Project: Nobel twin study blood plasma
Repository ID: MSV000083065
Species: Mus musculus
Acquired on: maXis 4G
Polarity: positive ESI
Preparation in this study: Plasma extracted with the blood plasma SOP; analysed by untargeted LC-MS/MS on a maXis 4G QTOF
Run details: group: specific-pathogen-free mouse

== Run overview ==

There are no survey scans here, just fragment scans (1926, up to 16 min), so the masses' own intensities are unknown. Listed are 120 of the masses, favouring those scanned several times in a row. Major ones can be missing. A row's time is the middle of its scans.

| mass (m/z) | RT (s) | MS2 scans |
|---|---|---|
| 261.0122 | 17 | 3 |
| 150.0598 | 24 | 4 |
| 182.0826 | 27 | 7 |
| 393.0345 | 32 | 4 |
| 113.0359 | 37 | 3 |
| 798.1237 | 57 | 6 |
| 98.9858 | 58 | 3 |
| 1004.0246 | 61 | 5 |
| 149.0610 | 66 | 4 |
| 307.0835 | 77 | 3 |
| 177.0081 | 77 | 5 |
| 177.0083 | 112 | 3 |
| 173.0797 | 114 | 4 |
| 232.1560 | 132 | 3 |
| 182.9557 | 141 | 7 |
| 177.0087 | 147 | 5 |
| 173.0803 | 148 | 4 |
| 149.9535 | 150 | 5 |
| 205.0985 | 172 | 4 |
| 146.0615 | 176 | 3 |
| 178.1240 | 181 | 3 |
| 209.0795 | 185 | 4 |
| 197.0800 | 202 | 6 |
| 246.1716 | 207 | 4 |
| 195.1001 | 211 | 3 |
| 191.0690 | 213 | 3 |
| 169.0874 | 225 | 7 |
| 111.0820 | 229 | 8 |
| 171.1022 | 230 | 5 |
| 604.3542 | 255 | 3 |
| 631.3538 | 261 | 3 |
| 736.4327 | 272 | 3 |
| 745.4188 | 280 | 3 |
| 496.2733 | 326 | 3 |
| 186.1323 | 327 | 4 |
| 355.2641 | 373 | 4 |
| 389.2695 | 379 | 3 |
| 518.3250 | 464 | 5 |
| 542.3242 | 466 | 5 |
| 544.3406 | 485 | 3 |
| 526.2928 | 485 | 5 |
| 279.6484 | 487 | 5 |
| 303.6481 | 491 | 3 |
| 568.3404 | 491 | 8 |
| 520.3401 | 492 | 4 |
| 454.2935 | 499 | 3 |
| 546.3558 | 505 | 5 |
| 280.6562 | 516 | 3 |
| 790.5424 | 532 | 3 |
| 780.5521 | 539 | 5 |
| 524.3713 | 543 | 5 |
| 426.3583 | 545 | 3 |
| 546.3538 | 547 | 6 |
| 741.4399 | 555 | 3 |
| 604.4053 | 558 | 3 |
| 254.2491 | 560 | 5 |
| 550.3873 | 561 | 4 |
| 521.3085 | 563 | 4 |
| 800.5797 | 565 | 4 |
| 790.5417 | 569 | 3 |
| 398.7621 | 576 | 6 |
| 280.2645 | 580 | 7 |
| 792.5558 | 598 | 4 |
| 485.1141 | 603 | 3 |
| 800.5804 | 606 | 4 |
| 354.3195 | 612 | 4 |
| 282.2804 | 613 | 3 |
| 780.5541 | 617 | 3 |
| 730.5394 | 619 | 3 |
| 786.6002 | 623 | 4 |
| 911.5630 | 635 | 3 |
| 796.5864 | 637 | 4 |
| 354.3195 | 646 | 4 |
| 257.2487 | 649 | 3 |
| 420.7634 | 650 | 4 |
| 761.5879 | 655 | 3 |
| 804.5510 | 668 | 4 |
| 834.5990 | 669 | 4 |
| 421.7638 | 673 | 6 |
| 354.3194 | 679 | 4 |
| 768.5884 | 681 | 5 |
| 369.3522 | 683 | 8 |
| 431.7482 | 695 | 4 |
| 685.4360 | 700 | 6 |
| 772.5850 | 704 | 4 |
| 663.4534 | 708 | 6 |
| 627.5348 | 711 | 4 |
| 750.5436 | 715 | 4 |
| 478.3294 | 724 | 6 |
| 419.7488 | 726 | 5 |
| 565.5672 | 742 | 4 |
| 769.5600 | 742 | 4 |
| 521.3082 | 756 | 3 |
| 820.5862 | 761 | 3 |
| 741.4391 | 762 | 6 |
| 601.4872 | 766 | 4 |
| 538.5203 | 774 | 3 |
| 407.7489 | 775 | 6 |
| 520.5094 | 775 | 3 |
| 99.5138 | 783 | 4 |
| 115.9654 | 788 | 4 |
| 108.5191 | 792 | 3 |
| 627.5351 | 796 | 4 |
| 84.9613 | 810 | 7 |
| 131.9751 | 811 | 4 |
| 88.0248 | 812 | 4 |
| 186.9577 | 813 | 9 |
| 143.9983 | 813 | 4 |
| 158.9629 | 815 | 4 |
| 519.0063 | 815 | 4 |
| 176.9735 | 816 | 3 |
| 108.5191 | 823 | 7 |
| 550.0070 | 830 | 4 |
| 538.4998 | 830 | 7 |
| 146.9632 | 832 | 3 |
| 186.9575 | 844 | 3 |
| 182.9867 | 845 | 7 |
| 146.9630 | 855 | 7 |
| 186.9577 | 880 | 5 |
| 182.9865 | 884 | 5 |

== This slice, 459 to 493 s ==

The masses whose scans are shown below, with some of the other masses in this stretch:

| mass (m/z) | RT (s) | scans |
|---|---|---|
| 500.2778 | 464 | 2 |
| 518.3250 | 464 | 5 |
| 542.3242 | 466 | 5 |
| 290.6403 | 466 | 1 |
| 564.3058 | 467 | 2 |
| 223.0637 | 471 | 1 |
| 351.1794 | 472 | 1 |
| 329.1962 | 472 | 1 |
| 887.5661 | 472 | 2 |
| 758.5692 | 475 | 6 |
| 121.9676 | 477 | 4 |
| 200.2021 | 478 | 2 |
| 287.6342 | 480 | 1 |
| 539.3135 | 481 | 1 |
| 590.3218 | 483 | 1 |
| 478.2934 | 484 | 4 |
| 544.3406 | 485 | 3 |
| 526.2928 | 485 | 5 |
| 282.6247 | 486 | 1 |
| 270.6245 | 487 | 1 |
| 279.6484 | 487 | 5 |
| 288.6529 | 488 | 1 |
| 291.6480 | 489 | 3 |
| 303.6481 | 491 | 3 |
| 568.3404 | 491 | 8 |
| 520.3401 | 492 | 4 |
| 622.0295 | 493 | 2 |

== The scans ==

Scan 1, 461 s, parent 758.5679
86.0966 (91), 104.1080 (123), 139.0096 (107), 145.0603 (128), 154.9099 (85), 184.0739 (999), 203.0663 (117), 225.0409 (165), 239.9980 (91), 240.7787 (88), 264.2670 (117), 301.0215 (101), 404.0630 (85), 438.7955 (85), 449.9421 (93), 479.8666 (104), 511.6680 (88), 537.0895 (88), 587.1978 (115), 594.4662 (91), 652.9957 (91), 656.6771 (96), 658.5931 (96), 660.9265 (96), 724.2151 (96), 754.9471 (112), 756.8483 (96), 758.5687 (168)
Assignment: Likely formula C42H80NO8P ([M+H]+, ion C42H81NO8P+). Class: Glycerophospholipids.

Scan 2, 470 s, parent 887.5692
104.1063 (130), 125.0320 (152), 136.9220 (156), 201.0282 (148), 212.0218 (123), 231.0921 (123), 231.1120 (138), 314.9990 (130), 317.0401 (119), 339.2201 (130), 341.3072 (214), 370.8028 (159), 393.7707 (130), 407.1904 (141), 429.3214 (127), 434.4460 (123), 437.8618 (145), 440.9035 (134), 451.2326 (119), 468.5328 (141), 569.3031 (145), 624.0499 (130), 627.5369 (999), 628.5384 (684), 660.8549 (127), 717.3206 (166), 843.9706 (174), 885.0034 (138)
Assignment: A weak lead: PI 38:4, C47H83O13P, [M+H]+.

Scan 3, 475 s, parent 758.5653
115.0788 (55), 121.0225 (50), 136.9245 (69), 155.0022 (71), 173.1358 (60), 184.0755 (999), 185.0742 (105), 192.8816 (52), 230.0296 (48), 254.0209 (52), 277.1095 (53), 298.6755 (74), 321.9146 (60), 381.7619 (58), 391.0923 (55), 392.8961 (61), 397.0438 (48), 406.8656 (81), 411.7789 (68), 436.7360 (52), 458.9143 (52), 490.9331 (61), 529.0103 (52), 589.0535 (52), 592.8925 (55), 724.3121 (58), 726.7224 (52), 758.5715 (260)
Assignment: [M+H]+ of PC 34:2, C42H80NO8P. This scan alone may not settle the call.

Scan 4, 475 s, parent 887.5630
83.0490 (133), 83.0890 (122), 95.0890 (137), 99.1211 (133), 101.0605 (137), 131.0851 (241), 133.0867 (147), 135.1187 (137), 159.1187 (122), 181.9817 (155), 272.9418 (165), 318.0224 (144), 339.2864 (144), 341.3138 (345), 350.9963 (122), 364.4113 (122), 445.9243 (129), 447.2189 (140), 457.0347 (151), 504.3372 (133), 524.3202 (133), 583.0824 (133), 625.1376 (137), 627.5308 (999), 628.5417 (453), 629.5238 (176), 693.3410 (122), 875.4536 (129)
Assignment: Likely the lipid PI 38:4 (C47H83O13P, [M+H]+).

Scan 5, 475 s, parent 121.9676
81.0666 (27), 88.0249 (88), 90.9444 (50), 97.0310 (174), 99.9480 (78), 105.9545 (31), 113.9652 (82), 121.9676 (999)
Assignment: Reads as inorganic or metal-containing ion. This scan alone may not settle the call.

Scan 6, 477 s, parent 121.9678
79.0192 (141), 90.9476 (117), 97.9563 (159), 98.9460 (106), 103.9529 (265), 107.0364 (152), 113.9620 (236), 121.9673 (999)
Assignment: Reads as inorganic or metal-containing ion.

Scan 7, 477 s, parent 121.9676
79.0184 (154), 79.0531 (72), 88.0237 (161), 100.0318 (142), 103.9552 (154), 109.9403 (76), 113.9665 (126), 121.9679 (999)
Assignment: Reads as inorganic or metal-containing ion.

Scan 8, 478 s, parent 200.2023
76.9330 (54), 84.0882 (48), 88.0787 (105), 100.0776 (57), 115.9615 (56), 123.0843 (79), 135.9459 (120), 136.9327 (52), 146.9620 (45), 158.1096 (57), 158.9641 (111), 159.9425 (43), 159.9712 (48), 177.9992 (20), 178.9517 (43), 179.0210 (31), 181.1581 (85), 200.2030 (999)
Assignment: Best ion formula, uncertain: C12H26NO+. This scan alone may not settle the call.

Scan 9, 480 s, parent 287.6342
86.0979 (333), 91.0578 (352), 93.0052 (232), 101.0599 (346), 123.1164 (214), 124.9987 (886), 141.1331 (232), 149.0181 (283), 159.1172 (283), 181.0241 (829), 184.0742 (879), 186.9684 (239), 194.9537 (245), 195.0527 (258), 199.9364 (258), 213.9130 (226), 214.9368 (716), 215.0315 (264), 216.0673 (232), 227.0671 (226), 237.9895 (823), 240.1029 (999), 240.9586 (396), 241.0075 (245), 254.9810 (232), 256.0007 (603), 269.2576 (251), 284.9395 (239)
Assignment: No annotation.

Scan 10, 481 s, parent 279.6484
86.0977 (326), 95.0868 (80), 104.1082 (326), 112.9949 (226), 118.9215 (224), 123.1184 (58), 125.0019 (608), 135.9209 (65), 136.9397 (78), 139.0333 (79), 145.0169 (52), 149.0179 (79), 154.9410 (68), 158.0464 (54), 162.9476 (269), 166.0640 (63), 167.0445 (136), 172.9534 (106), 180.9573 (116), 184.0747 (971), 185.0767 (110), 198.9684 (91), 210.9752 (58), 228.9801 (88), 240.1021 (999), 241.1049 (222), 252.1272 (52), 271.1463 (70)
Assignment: Not annotated.

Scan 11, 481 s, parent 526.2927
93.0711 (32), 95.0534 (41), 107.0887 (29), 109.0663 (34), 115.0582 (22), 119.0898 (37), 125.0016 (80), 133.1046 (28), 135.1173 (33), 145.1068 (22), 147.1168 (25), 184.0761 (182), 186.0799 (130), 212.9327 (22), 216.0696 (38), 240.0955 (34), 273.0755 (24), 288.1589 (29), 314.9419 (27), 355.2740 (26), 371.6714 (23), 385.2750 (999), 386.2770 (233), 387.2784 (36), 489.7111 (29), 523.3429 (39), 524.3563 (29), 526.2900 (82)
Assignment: Mass differences fit C2H8NO4P to 385.2750. Ion formula C27H45NO7P+; adduct and structure open.

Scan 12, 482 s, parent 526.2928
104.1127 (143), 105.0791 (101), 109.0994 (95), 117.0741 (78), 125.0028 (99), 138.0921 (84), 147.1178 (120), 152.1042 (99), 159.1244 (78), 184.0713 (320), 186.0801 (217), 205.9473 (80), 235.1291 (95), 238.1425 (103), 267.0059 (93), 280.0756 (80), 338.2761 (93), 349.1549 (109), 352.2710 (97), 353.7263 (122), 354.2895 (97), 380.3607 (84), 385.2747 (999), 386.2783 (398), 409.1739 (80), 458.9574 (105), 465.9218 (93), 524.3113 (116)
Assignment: Mass differences fit C2H8NO4P to 385.2747. Best ion formula, uncertain: C27H45NO7P+.

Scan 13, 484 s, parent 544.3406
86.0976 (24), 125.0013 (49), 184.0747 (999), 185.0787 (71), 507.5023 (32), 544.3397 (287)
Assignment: A weak lead: LPC 20:4, C28H50NO7P, [M+H]+.

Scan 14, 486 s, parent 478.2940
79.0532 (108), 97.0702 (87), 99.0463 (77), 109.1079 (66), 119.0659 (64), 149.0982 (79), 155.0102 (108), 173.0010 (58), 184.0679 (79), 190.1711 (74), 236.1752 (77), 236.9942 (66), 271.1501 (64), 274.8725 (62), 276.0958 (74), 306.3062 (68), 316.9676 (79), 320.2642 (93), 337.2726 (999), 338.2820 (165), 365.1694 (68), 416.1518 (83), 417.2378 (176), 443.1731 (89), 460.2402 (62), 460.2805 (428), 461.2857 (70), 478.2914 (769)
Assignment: Not annotated.

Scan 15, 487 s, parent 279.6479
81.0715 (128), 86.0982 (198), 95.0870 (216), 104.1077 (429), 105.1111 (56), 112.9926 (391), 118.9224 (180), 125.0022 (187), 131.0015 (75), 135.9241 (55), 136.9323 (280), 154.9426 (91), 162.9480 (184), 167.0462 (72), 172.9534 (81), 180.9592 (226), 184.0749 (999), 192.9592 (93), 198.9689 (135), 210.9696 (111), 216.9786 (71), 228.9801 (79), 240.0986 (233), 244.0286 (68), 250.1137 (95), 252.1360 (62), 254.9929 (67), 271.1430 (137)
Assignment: No confident match or formula.

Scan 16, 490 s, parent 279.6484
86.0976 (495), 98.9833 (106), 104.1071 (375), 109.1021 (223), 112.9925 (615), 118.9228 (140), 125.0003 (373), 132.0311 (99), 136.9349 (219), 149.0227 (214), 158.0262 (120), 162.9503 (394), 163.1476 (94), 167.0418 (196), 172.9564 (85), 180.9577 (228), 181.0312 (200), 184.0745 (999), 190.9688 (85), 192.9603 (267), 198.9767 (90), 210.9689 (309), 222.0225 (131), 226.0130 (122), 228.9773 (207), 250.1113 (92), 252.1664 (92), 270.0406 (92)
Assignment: No confident match or formula.

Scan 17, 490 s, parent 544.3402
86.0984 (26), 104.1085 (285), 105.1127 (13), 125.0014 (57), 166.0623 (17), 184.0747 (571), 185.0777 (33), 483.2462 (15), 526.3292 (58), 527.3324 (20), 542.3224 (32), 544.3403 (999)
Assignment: Fragments are those of a lysophosphatidylcholine. Mass fits LPC 20:4, C28H50NO7P, as [M+H]+. The chain is known only by its carbons and double bonds.

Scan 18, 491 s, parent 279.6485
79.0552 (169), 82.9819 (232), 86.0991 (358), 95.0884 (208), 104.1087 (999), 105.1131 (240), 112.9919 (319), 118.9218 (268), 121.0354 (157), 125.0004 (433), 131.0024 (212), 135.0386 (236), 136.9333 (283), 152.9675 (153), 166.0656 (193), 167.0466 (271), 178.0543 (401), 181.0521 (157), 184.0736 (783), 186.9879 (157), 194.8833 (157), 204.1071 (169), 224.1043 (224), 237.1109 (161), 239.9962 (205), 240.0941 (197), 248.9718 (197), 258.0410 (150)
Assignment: No confident match or formula.

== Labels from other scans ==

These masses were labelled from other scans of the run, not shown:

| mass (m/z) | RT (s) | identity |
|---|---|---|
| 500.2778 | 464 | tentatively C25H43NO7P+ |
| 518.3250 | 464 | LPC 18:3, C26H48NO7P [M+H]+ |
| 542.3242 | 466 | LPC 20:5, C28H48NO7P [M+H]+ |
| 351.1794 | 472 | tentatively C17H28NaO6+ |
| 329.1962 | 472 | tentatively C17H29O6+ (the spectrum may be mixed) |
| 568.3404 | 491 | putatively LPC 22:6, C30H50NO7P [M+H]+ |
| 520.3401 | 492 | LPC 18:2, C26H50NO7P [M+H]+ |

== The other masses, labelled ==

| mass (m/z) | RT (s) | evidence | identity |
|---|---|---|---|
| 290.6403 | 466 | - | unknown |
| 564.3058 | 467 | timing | probably [M+Na]+ of the molecule that gives 542.3242 (LPC 20:5) |
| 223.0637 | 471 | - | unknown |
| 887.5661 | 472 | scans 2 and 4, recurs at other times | likely PI 38:4, C47H83O13P [M+H]+ (perhaps background, or a peak's tail) |
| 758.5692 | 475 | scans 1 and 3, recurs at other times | likely PC 34:2, C42H80NO8P [M+H]+ (perhaps background, or a peak's tail) |
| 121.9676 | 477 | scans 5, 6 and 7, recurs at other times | probably an inorganic or metal-containing ion (perhaps background, or a peak's tail) |
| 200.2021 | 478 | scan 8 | tentatively C12H26NO+ |
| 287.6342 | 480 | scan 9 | unknown |
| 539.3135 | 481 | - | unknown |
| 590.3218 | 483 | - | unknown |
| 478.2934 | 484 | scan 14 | unknown |
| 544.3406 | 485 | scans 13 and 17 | LPC 20:4, C28H50NO7P [M+H]+ |
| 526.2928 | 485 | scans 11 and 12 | probably C27H45NO7P+ |
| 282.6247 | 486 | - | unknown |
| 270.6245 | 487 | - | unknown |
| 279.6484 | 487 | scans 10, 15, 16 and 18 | unknown |
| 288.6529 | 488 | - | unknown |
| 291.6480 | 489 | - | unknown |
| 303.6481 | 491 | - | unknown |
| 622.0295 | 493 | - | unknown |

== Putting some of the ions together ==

- At 466 s, 2 masses probably come from one molecule, LPC 20:5 (C28H48NO7P): 542.3242 [M+H]+ and 564.3058 [M+Na]+.